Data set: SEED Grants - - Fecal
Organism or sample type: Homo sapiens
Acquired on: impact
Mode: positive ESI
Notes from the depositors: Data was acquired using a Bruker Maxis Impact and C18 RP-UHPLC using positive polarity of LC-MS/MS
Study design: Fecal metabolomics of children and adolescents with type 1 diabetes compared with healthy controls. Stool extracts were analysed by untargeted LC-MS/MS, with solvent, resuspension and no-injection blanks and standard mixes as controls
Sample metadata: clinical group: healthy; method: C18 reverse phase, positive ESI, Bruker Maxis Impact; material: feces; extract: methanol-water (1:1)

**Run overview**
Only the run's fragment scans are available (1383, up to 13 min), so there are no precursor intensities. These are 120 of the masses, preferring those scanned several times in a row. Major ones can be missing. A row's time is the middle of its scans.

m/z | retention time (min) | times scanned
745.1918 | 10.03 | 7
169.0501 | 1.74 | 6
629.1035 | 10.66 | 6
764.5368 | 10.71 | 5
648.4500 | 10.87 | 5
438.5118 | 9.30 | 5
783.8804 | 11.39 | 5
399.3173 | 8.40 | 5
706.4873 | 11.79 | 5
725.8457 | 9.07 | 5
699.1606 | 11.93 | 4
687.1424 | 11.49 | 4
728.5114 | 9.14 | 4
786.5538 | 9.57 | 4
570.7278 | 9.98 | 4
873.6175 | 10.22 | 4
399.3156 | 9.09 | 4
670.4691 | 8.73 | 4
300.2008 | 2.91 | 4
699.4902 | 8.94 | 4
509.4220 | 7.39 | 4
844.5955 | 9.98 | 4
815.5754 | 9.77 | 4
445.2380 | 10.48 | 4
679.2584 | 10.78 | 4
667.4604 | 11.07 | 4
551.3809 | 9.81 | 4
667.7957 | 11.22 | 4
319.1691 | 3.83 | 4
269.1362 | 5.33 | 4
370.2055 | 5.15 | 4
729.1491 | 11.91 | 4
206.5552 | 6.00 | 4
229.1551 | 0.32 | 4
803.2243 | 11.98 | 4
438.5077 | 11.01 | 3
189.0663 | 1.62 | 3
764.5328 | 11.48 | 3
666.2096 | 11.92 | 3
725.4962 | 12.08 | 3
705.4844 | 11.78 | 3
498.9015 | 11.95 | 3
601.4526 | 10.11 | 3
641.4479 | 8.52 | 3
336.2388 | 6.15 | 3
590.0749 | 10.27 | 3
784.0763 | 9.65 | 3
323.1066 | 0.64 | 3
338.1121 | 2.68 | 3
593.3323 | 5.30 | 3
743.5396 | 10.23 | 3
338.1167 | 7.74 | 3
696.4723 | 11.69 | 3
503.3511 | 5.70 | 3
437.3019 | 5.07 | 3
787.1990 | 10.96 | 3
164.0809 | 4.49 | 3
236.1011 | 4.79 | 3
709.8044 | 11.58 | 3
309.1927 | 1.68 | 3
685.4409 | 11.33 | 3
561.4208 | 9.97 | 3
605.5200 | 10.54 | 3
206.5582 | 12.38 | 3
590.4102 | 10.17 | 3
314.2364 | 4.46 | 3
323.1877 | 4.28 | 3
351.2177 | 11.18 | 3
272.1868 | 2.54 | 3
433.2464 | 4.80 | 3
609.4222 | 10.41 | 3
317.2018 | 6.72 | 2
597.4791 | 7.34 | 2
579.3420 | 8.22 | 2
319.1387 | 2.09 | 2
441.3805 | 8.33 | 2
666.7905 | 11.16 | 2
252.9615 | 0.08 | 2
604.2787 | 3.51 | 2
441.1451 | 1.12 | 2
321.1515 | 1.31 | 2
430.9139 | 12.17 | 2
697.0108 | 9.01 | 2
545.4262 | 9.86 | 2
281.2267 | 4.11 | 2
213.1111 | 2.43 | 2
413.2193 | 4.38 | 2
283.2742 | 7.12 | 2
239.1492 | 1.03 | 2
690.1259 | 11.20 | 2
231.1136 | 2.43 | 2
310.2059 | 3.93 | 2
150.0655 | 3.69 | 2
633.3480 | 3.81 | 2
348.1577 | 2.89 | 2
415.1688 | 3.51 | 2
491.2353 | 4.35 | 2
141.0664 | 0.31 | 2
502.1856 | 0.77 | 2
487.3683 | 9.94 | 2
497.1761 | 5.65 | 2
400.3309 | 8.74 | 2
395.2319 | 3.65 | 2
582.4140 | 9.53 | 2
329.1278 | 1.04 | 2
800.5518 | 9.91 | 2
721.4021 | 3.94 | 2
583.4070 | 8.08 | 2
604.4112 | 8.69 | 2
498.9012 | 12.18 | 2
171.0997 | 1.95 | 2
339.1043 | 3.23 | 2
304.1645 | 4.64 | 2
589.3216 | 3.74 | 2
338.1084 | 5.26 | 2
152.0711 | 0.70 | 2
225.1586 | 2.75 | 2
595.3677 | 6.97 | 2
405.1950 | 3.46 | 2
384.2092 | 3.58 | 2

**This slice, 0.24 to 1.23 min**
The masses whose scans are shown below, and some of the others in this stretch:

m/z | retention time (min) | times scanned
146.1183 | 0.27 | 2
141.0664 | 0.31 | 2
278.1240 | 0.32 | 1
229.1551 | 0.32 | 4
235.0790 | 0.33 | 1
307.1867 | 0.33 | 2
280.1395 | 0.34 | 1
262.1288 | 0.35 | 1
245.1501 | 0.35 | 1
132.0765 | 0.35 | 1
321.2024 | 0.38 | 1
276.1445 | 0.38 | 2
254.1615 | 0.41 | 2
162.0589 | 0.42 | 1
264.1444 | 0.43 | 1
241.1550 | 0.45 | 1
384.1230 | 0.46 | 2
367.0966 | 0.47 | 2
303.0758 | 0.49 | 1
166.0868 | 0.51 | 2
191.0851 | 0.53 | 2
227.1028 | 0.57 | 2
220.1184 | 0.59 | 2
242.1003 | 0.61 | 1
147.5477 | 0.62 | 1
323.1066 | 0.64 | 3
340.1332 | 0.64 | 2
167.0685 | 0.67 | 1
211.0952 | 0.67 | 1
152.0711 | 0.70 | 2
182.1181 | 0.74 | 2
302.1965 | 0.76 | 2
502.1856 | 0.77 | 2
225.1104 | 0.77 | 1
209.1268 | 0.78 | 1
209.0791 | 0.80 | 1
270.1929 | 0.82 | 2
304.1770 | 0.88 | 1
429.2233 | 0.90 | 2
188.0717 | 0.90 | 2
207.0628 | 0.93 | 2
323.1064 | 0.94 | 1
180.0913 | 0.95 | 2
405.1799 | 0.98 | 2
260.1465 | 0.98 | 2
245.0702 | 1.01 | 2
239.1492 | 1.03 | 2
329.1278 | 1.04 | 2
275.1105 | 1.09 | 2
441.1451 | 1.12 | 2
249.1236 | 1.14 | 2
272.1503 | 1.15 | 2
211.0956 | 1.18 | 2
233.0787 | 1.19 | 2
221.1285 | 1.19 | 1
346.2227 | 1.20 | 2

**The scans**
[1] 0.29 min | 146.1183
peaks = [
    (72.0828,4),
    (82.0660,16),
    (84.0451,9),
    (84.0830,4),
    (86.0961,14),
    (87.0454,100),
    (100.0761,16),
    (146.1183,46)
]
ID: [M]+ of C7H16NO2; best candidate, uncertain: Acetylcholine, CC(=O)OCC[N+](C)(C)C.
Structure candidates for C7H16NO2 [M]+, most likely first:
- Acetylcholine, CC(=O)OCC[N+](C)(C)C, p=0.54
- Deoxycarnitine, C[N+](C)(C)CCCC(=O)O, p=0.09
- not listed, p=0.37
Peaks:
- 72.0828 C4H10N+ loss of C3H6O2
- 82.0660 C5H8N+
- 84.0451 C4H6NO+
- 86.0961 C5H12N+ loss of C2H4O2
- 87.0454 C4H7O2+ loss of C3H9N
- 100.0761 C5H10NO+ loss of C2H6O
- 146.1183 C7H16NO2+ precursor

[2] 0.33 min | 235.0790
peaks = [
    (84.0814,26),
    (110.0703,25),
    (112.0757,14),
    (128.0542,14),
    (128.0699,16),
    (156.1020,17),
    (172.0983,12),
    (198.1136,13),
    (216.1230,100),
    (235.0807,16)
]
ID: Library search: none. Formula: undetermined. Small ions: 84.0814 C5H10N+. Possible markers: 84.0814 (lysine or pipecolate immonium).

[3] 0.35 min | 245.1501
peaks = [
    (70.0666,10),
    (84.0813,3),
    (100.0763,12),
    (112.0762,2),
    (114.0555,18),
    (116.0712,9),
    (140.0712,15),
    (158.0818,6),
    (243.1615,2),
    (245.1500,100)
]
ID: Likely formula C11H21N2O4 ([M]+, ion C11H21N2O4+).
Structure candidates for C11H21N2O4 [M]+, most likely first:
- C[N+](C)(C)C(CO)C(=O)N1CCCC1C(=O)O (in silico), p=0.18
- not listed, p=0.82
Peaks:
- 70.0666 C4H8N+
- 84.0813 C5H10N+
- 100.0763 C5H10NO+
- 112.0762 C6H10NO+
- 114.0555 C5H8NO2+
- 116.0712 C5H10NO2+
- 140.0712 C7H10NO2+
- 158.0818 C7H12NO3+ loss of C4H9NO
- 245.1500 C11H21N2O4+ precursor

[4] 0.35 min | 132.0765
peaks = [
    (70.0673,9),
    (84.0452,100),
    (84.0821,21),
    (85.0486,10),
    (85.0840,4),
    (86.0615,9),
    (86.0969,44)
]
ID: Tentative composition C4H10N3O2+.

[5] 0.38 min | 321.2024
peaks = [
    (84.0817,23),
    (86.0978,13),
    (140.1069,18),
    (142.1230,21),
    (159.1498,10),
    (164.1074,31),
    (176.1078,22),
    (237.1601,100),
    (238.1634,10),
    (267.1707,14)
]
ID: Likely formula C14H28N2O6 ([M+H]+, ion C14H29N2O6+).
Structure candidates for C14H28N2O6 [M+H]+, most likely first:
- CCC(=O)NCCCCCNCC(=O)C(O)C(O)C(O)CO (in silico), p=0.20
- not listed, p=0.80
Peaks:
- 84.0817 C5H10N+
- 86.0978 C5H12N+
- 140.1069 C8H14NO+
- 142.1230 C8H16NO+
- 159.1498 C8H19N2O+
- 164.1074 C10H14NO+
- 176.1078 C11H14NO+
- 237.1601 C13H21N2O2+
- 267.1707 C14H23N2O3+ loss of 3 H2O

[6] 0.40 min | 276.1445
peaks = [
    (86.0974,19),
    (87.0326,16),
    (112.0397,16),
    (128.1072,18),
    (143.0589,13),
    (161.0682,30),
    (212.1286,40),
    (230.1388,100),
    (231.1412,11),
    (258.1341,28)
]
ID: Composition C12H22NO6+; not identified further.
Peaks:
- 86.0974 C5H12N+
- 112.0397 C5H6NO2+
- 128.1072 C7H14NO+
- 212.1286 C11H18NO3+ loss of CH2O2 + H2O
- 230.1388 C11H20NO4+ loss of CH2O2
- 258.1341 C12H20NO5+ loss of H2O

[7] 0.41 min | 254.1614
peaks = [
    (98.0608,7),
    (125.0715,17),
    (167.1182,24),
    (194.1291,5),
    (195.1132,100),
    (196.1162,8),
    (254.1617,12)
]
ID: [M+H]+ of C11H19N5O2; a weak lead is Verpacamide A, NC(N)=NCCCC1NC(=O)C2CCCN2C1=O or something close to it. Likely class: Carboxylic acids and derivatives.
Peaks:
- 98.0608 C5H8NO+
- 125.0715 C6H9N2O+
- 167.1182 C9H15N2O+ loss of C2H5N3O
- 194.1291 C10H16N3O+ loss of CH4N2O
- 195.1132 C10H15N2O2+ loss of CH5N3
- 254.1617 C11H20N5O2+ precursor

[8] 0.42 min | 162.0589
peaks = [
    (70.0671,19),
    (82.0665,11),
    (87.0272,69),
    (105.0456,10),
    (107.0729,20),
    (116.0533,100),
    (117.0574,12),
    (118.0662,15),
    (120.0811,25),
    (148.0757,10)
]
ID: Likely formula C6H11NO2S ([M+H]+, ion C6H12NO2S+).
Structure candidates for C6H11NO2S [M+H]+, most likely first:
- 5,5-Dimethyl-1,3-thiazolane-4-carboxylic acid, CC1(C)SCNC1C(=O)O, p=0.38
- NC1(C(=O)O)CCSCC1, p=0.06
- CC1(C)NC(C(=O)O)CS1, p=0.05
- not listed, p=0.51
Peaks:
- 70.0671 C4H8N+ loss of C2H4O2S
- 82.0665 C5H8N+ loss of CH4O2S
- 87.0272 C4H7S+ loss of C2H5NO2
- 116.0533 C5H10NS+ loss of CH2O2

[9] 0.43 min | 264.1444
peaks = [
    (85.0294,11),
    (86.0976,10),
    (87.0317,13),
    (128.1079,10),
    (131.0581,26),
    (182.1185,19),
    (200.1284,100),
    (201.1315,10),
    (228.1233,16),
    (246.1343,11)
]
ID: Likely formula C11H21NO6 ([M+H]+, ion C11H22NO6+). Likely class: Carboxylic acids and derivatives.
Structure candidates for C11H21NO6 [M+H]+, most likely first:
- CC(C)CC(NCC(=O)C(O)C(O)CO)C(=O)O, p=0.19
- CC(C)CC(NCC1(O)OCC(O)C1O)C(=O)O (in silico), p=0.16
- not listed, p=0.65
Peaks:
- 85.0294 C4H5O2+
- 86.0976 C5H12N+
- 128.1079 C7H14NO+
- 182.1185 C10H16NO2+
- 200.1284 C10H18NO3+ loss of CH2O2 + H2O
- 228.1233 C11H18NO4+ loss of 2 H2O
- 246.1343 C11H20NO5+ loss of H2O

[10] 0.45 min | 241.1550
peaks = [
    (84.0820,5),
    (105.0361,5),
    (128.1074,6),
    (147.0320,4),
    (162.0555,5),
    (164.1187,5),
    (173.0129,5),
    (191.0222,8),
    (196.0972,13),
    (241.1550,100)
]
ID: Likely formula C12H20N2O3 ([M+H]+, ion C12H21N2O3+). This scan alone may not settle the call.
Peaks:
- 84.0820 C5H10N+
- 128.1074 C7H14NO+
- 196.0972 C10H14NO3+ loss of C2H7N
- 241.1550 C12H21N2O3+ precursor

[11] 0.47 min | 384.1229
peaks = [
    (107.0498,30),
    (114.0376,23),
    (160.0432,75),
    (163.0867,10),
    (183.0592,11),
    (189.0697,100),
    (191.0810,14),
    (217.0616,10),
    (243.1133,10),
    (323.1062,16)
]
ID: [M+H]+ of C16H21N3O6S; a weak lead is amoxicilloic acid, CC1(C)SC(C(NC(=O)C(N)c2ccc(O)cc2)C(=O)O)NC1C(=O)O or something close to it.
Peaks:
- 107.0498 C7H7O+
- 114.0376 C5H8NS+
- 160.0432 C6H10NO2S+
- 163.0867 C9H11N2O+
- 183.0592 C8H11N2OS+
- 191.0810 C10H11N2O2+
- 217.0616 C11H9N2O3+
- 243.1133 C14H15N2O2+
- 323.1062 C15H19N2O4S+ loss of CH3NO2

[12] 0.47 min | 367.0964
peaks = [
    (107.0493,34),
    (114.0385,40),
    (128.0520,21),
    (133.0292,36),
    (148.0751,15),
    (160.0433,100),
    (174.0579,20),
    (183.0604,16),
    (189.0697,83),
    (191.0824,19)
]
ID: Likely formula C16H18N2O6S ([M+H]+, ion C16H19N2O6S+).
Peaks:
- 107.0493 C7H7O+
- 114.0385 C5H8NS+
- 128.0520 C6H10NS+
- 133.0292 C8H5O2+
- 148.0751 C9H10NO+
- 160.0433 C6H10NO2S+
- 174.0579 C7H12NO2S+
- 191.0824 C10H11N2O2+

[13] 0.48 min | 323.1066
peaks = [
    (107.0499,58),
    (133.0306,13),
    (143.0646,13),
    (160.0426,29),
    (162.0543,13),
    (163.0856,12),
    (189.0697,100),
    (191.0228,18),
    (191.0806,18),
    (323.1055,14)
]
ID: Likely formula C15H18N2O4S ([M+H]+, ion C15H19N2O4S+). This scan alone may not settle the call.
Peaks:
- 107.0499 C7H7O+
- 133.0306 C5H9O2S+
- 143.0646 C6H11N2S+
- 160.0426 C6H10NO2S+
- 162.0543 C9H8NO2+
- 163.0856 C9H11N2O+
- 189.0697 C7H13N2O2S+
- 191.0806 C10H11N2O2+
- 323.1055 C15H19N2O4S+ precursor

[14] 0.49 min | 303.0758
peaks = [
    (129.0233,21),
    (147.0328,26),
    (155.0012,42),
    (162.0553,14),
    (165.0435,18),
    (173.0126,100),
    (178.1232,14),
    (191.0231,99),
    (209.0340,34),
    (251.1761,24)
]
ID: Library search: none. Tentative formulas, best first: C10H15N4O5S+, score 0.09. Losses from the precursor: C2H8NO4P to 162.0553.

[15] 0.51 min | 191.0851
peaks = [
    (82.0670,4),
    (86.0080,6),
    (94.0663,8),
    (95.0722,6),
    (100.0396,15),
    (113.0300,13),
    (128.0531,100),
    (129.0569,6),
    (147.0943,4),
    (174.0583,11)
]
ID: Tentative composition C7H15N2O2S+.
Peaks:
- 82.0670 C5H8N+
- 86.0080 C3H4NS+
- 94.0663 C6H8N+
- 100.0396 C4H6NO2+ loss of C3H9NS
- 128.0531 C6H10NS+ loss of CH5NO2
- 147.0943 C6H15N2S+ loss of CO2
- 174.0583 C7H12NO2S+ loss of NH3

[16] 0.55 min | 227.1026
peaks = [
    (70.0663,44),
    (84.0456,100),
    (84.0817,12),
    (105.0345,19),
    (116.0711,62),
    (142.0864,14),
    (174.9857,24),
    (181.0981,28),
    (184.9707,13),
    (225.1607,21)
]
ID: Likely formula C10H14N2O4 ([M+H]+, ion C10H15N2O4+). Likely class: Carboxylic acids and derivatives.
Peaks:
- 70.0663 C4H8N+
- 84.0456 C4H6NO+
- 84.0817 C5H10N+
- 105.0345 C7H5O+
- 116.0711 C5H10NO2+
- 142.0864 C7H12NO2+ loss of C3H3NO2
- 181.0981 C9H13N2O2+ loss of CH2O2

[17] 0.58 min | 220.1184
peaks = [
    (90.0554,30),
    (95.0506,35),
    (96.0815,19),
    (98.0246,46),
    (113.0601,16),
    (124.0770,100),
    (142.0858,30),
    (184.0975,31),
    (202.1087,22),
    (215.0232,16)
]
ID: [M+H]+ of C9H17NO5: pantothenic acid, CC(C)(CO)C(O)C(=O)NCCC(=O)O.
Structure candidates for C9H17NO5 [M+H]+, most likely first:
- pantothenic acid, CC(C)(CO)C(O)C(=O)NCCC(=O)O, p=0.90
- not listed, p=0.10
Peaks:
- 90.0554 C3H8NO2+
- 95.0506 C6H7O+
- 96.0815 C6H10N+
- 98.0246 C4H4NO2+
- 113.0601 C6H9O2+
- 124.0770 C7H10NO+
- 142.0858 C7H12NO2+ loss of C2H6O3
- 184.0975 C9H14NO3+ loss of 2 H2O
- 202.1087 C9H16NO4+ loss of H2O

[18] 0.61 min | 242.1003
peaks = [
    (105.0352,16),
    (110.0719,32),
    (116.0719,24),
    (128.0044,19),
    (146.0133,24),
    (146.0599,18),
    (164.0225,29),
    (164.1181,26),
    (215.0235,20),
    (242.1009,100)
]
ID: Elutes with scan 17, and the two masses fit one molecule, C9H17NO5, as [M+H]+ there and [M+Na]+ here. The ion is then C9H17NNaO5+.

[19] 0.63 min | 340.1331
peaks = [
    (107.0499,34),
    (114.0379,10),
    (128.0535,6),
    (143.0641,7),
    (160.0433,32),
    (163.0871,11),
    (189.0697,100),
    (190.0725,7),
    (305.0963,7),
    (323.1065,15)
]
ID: [M+H]+ of C15H21N3O4S; best candidate, uncertain: CC1(C)SC(CNC(=O)C(N)c2ccc(O)cc2)NC1C(=O)O.
Structure candidates for C15H21N3O4S [M+H]+, most likely first:
- CC1(C)SC(CNC(=O)C(N)c2ccc(O)cc2)NC1C(=O)O, p=0.63
- not listed, p=0.37
Peaks:
- 107.0499 C7H7O+
- 114.0379 C5H8NS+
- 128.0535 C6H10NS+
- 143.0641 C6H11N2S+
- 160.0433 C6H10NO2S+
- 163.0871 C9H11N2O+
- 189.0697 C7H13N2O2S+
- 305.0963 C15H17N2O3S+ loss of H2O + NH3
- 323.1065 C15H19N2O4S+ loss of NH3

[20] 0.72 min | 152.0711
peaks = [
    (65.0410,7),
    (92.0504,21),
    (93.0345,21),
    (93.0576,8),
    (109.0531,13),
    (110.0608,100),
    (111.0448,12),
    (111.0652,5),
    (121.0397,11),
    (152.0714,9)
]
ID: Composition C8H10NO2+; not identified further.
Peaks:
- 92.0504 C6H6N+ loss of C2H4O2
- 93.0345 C6H5O+ loss of C2H5NO
- 110.0608 C6H8NO+ loss of C2H2O
- 111.0448 C6H7O2+ loss of C2H3N
- 152.0714 C8H10NO2+ precursor

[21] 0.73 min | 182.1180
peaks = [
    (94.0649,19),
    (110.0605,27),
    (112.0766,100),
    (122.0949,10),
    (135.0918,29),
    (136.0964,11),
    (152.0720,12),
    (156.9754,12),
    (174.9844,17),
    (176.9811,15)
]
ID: Likely formula C10H15NO2 ([M+H]+, ion C10H16NO2+).
Peaks:
- 94.0649 C6H8N+ loss of C4H8O2
- 110.0605 C6H8NO+ loss of C4H8O
- 112.0766 C6H10NO+ loss of C4H6O
- 122.0949 C8H12N+ loss of C2H4O2
- 152.0720 C8H10NO2+ loss of C2H6

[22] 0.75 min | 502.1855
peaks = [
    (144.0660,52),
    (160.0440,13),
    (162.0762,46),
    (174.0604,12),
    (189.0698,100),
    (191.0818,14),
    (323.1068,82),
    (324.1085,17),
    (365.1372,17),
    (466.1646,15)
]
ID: Likely formula C21H31N3O9S ([M+H]+, ion C21H32N3O9S+). Likely class: Carboxylic acids and derivatives.
Peaks:
- 144.0660 C6H10NO3+
- 160.0440 C6H10NO2S+
- 162.0762 C6H12NO4+
- 174.0604 C7H12NO2S+
- 191.0818 C10H11N2O2+
- 466.1646 C21H28N3O7S+ loss of 2 H2O

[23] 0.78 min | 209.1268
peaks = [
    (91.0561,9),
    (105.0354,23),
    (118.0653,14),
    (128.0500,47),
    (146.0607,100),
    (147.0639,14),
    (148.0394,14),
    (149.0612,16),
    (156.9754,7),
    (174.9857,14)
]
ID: Tentative composition C11H17N2O2+. This scan alone may not settle the call.
Peaks:
- 91.0561 C7H7+
- 105.0354 C7H5O+
- 118.0653 C8H8N+ loss of C3H9NO2
- 128.0500 C9H6N+
- 146.0607 C9H8NO+
- 149.0612 C9H9O2+ loss of C2H8N2

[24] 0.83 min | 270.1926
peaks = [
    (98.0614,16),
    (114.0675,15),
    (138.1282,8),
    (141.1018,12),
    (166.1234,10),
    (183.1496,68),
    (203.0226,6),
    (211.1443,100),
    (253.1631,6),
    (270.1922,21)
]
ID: [M+H]+ of C12H23N5O2; a weak lead is cyclo(L-Leu-Arg), CC(C)CC1NC(=O)C(CCCNC(=N)N)NC1=O or something close to it.
Peaks:
- 98.0614 C5H8NO+
- 114.0675 C4H8N3O+
- 138.1282 C9H16N+
- 141.1018 C7H13N2O+
- 166.1234 C10H16NO+
- 183.1496 C10H19N2O+ loss of C2H5N3O
- 211.1443 C11H19N2O2+ loss of CH5N3
- 270.1922 C12H24N5O2+ precursor

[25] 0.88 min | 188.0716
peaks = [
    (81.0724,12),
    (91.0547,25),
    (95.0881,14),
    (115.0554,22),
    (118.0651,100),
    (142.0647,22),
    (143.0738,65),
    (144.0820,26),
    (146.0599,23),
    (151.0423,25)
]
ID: Composition C11H10NO2+; not identified further.
Peaks:
- 91.0547 C7H7+ loss of C4H3NO2
- 115.0554 C9H7+ loss of C2H3NO2
- 118.0651 C8H8N+ loss of C3H2O2
- 142.0647 C10H8N+ loss of CH2O2
- 144.0820 C10H10N+ loss of CO2
- 146.0599 C9H8NO+ loss of C2H2O

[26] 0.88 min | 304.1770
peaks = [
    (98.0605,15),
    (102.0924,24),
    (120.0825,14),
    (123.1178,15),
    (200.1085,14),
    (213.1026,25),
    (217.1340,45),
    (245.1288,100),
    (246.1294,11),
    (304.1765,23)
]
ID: Tentative composition C15H22N5O2+.
Structure candidates for C15H21N5O2 [M+H]+, most likely first:
- N=C(N)NCCCC1NC(=O)C(Cc2ccccc2)NC1=O, p=0.43
- not listed, p=0.57
Peaks:
- 98.0605 C5H8NO+
- 102.0924 C5H12NO+
- 120.0825 C8H10N+
- 123.1178 C9H15+
- 200.1085 C13H14NO+
- 213.1026 C13H13N2O+ loss of C2H9N3O
- 217.1340 C13H17N2O+ loss of C2H5N3O
- 245.1288 C14H17N2O2+ loss of CH5N3
- 304.1765 C15H22N5O2+ precursor

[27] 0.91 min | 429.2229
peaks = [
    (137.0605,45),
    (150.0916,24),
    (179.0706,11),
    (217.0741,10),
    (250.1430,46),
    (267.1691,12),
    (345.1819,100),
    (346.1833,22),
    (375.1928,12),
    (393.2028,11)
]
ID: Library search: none. Tentative formulas, best first: C20H33N2O8+, score 0.39. Losses from the precursor: 2 H2O to 393.2028, 3 H2O to 375.1928, C6H10O5 to 267.1691.

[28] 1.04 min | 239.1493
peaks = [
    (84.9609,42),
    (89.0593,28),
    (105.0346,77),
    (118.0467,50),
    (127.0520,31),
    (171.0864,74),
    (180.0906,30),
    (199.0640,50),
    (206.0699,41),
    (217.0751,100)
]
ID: Tentative composition C10H23O6+. Another ion of the same compound would help confirm this. Some main peaks are unassigned, so the spectrum may be mixed.

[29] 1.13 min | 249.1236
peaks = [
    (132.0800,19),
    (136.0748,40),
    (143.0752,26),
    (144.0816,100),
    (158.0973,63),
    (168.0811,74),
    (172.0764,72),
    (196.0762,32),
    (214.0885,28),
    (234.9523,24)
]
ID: Likely formula C13H16N2O3 ([M+H]+, ion C13H17N2O3+).
Structure candidates for C13H16N2O3 [M+H]+, most likely first:
- 2-amino-3-[2-(2-hydroxyethyl)-1H-indol-3-yl]propanoic acid, NC(Cc1c(CCO)[nH]c2ccccc12)C(=O)O, p=0.26
- NC(CC12COCC1Nc1ccccc12)C(=O)O, p=0.06
- NC(CC12CCOC1Nc1ccccc12)C(=O)O, p=0.04
- NC(CC12OCCC1Nc1ccccc12)C(=O)O, p=0.04
- not listed, p=0.60
Peaks:
- 132.0800 C9H10N+
- 136.0748 C8H10NO+
- 144.0816 C10H10N+
- 158.0973 C11H12N+ loss of C2H5NO3
- 168.0811 C12H10N+
- 172.0764 C11H10NO+ loss of C2H7NO2
- 196.0762 C13H10NO+ loss of 2 H2O + NH3
- 214.0885 C13H12NO2+ loss of H2O + NH3

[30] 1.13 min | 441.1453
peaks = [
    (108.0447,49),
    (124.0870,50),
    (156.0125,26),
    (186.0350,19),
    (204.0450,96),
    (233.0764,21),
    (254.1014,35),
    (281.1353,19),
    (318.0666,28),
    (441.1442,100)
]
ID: [M+H]+ of C18H24N4O7S; best candidate, uncertain: Cc1cc(C)nc(NS(=O)(=O)c2ccc(NC3OC(CO)C(O)C(O)C3O)cc2)n1.
Structure candidates for C18H24N4O7S [M+H]+, most likely first:
- Cc1cc(C)nc(NS(=O)(=O)c2ccc(NC3OC(CO)C(O)C(O)C3O)cc2)n1, p=0.70
- not listed, p=0.30
Peaks:
- 108.0447 C6H6NO+
- 124.0870 C6H10N3+
- 318.0666 C12H16NO7S+
- 441.1442 C18H25N4O7S+ precursor

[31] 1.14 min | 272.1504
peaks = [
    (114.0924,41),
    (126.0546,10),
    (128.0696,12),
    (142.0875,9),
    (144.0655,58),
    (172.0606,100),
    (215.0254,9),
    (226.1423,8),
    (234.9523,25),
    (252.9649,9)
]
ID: Likely formula C13H21NO5 ([M+H]+, ion C13H22NO5+).
Peaks:
- 114.0924 C6H12NO+
- 126.0546 C6H8NO2+
- 128.0696 C6H10NO2+
- 142.0875 C7H12NO2+
- 144.0655 C6H10NO3+
- 172.0606 C7H10NO4+
- 226.1423 C12H20NO3+ loss of CH2O2

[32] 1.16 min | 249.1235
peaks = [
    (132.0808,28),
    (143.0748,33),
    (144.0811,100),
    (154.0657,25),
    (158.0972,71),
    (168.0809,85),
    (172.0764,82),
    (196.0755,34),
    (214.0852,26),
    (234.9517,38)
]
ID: Likely formula C13H16N2O3 ([M+H]+, ion C13H17N2O3+).
Structure candidates for C13H16N2O3 [M+H]+, most likely first:
- 2-amino-3-[2-(2-hydroxyethyl)-1H-indol-3-yl]propanoic acid, NC(Cc1c(CCO)[nH]c2ccccc12)C(=O)O, p=0.26
- NC(CC12COCC1Nc1ccccc12)C(=O)O, p=0.06
- NC(CC12CCOC1Nc1ccccc12)C(=O)O, p=0.04
- NC(CC12OCCC1Nc1ccccc12)C(=O)O, p=0.04
- not listed, p=0.60
Peaks:
- 132.0808 C9H10N+
- 144.0811 C10H10N+
- 154.0657 C11H8N+
- 158.0972 C11H12N+ loss of C2H5NO3
- 168.0809 C12H10N+
- 172.0764 C11H10NO+ loss of C2H7NO2
- 196.0755 C13H10NO+ loss of 2 H2O + NH3
- 214.0852 C13H12NO2+ loss of H2O + NH3

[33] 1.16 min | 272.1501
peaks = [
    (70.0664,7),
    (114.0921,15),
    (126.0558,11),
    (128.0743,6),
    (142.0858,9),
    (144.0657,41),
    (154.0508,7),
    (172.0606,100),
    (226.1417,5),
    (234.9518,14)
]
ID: Likely formula C13H21NO5 ([M+H]+, ion C13H22NO5+).
Peaks:
- 70.0664 C4H8N+
- 114.0921 C6H12NO+
- 126.0558 C6H8NO2+
- 142.0858 C7H12NO2+
- 144.0657 C6H10NO3+
- 154.0508 C7H8NO3+
- 172.0606 C7H10NO4+
- 226.1417 C12H20NO3+ loss of CH2O2

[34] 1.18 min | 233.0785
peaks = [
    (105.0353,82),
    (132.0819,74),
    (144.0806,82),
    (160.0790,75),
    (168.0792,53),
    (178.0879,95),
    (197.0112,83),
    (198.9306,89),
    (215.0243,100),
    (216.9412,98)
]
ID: Tentative composition C11H14NaO4+. Another ion of the same compound would help confirm this. Some main peaks are unassigned, so the spectrum may be mixed.

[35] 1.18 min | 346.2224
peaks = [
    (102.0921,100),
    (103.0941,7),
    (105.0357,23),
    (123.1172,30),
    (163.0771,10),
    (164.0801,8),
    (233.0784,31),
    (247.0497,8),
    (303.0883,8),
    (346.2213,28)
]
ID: Likely formula C17H31NO6 ([M+H]+, ion C17H32NO6+).
Structure candidates for C17H31NO6 [M+H]+, most likely first:
- CC1(C)CC(OC(=O)CCC(=O)OCCO)CC(C)(C)N1CCO (in silico), p=0.14
- CC1(C)CC(OCCOC(=O)CCC(=O)O)CC(C)(C)N1CCO (in silico), p=0.04
- not listed, p=0.82
Peaks:
- 102.0921 C5H12NO+
- 123.1172 C9H15+
- 163.0771 C10H11O2+
- 346.2213 C17H32NO6+ precursor

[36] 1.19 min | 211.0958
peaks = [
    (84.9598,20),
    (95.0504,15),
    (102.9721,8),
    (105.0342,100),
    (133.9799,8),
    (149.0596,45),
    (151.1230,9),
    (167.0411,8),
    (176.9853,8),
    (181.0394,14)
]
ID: Tentative composition C11H15O4+.
Structure candidates for C11H14O4 [M+H]+, most likely first:
- 2-(2-Hydroxyethoxy)ethyl benzoate, O=C(OCCOCCO)c1ccccc1, p=0.15
- 2-(1-hydroxyethoxy)ethyl benzoate, CC(O)OCCOC(=O)c1ccccc1, p=0.03
- not listed, p=0.82
Peaks:
- 95.0504 C6H7O+
- 105.0342 C7H5O+
- 149.0596 C9H9O2+ loss of C2H6O2

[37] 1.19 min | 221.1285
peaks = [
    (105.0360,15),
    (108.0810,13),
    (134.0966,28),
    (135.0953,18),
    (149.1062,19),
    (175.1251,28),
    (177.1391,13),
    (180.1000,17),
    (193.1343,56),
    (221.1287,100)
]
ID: Tentative composition C12H17N2O2+.
Peaks:
- 108.0810 C7H10N+
- 134.0966 C9H12N+ loss of C3H5NO2
- 149.1062 C9H13N2+ loss of C3H4O2
- 175.1251 C11H15N2+ loss of CH2O2
- 177.1391 C11H17N2+ loss of CO2
- 193.1343 C11H17N2O+ loss of CO
- 221.1287 C12H17N2O2+ precursor

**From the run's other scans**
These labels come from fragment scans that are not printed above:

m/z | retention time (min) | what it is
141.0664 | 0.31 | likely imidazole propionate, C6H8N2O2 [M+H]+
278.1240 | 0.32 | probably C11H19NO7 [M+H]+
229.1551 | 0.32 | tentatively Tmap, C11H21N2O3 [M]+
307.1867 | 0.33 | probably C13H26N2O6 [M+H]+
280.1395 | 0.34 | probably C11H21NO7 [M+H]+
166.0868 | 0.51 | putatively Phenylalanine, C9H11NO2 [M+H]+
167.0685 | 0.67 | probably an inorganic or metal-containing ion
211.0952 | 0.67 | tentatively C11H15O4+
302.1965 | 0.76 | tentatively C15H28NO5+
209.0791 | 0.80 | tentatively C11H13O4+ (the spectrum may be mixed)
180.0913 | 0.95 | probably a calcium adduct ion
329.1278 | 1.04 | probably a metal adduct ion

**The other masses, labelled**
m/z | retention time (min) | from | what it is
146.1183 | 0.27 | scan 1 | tentatively Acetylcholine, C7H16NO2 [M]+
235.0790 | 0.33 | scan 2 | unlabelled
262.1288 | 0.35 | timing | probably [M+H-H2O]+ of the molecule that gives 280.1395 (C11H21NO7)
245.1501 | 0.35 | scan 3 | probably C11H21N2O4 [M]+
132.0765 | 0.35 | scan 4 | tentatively C4H10N3O2+
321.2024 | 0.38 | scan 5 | probably C14H28N2O6 [M+H]+
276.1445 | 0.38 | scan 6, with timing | C12H22NO6+, though it may just be [M+Na]+ of the molecule that gives 254.1615 (tentatively Verpacamide A or an isomer)
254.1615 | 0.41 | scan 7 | tentatively Verpacamide A or an isomer, C11H19N5O2 [M+H]+
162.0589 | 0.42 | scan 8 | probably C6H11NO2S [M+H]+
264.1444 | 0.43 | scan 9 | probably C11H21NO6 [M+H]+
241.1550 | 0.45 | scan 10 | probably C12H20N2O3 [M+H]+
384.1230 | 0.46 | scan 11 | tentatively amoxicilloic acid or an isomer, C16H21N3O6S [M+H]+
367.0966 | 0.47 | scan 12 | probably C16H18N2O6S [M+H]+
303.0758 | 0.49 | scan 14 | unlabelled
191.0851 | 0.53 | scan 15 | tentatively C7H15N2O2S+
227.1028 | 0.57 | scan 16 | probably C10H14N2O4 [M+H]+
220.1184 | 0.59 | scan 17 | pantothenic acid, C9H17NO5 [M+H]+
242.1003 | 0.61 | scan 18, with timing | probably [M+Na]+ of the molecule that gives 220.1184 (pantothenic acid)
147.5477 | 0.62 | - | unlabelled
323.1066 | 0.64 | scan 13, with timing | probably [M+H-NH3]+ of the molecule that gives 340.1332 (tentatively CC1(C)SC(CNC(=O)C(N)c2ccc(O)cc2)NC1C(=O)O)
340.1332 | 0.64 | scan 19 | tentatively CC1(C)SC(CNC(=O)C(N)c2ccc(O)cc2)NC1C(=O)O, C15H21N3O4S [M+H]+
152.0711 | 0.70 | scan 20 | C8H10NO2+
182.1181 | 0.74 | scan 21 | probably C10H15NO2 [M+H]+
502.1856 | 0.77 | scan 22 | probably C21H31N3O9S [M+H]+
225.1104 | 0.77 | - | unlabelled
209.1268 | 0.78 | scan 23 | tentatively C11H17N2O2+
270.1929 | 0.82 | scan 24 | tentatively cyclo(L-Leu-Arg) or an isomer, C12H23N5O2 [M+H]+
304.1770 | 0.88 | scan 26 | tentatively C15H22N5O2+
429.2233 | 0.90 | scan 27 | unlabelled
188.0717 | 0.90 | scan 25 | C11H10NO2+
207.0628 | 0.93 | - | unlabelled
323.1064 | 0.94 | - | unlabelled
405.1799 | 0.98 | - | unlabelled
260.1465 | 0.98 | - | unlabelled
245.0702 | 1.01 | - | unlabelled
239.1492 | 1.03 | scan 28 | tentatively C10H23O6+ (the spectrum may be mixed)
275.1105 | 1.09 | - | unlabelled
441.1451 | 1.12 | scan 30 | tentatively Cc1cc(C)nc(NS(=O)(=O)c2ccc(NC3OC(CO)C(O)C(O)C3O)cc2)n1, C18H24N4O7S [M+H]+
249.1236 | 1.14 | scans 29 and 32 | probably C13H16N2O3 [M+H]+
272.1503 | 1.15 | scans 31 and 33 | probably C13H21NO5 [M+H]+
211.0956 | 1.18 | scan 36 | tentatively C11H15O4+
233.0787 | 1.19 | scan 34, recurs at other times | tentatively C11H14NaO4+ (the spectrum may be mixed) (perhaps background, or a peak's tail)
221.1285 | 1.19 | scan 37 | tentatively C12H17N2O2+
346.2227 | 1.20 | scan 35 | probably C17H31NO6 [M+H]+

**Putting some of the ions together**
- At 0.34 min, 2 masses probably come from one molecule, C11H21NO7: 280.1395 [M+H]+ and 262.1288 [M+H-H2O]+.
- At 0.59 min, 2 masses probably come from one molecule, pantothenic acid (C9H17NO5): 220.1184 [M+H]+ and 242.1003 [M+Na]+.
- At 0.64 min, 2 masses probably come from one molecule, tentatively CC1(C)SC(CNC(=O)C(N)c2ccc(O)cc2)NC1C(=O)O (C15H21N3O4S): 340.1332 [M+H]+ and 323.1066 [M+H-NH3]+.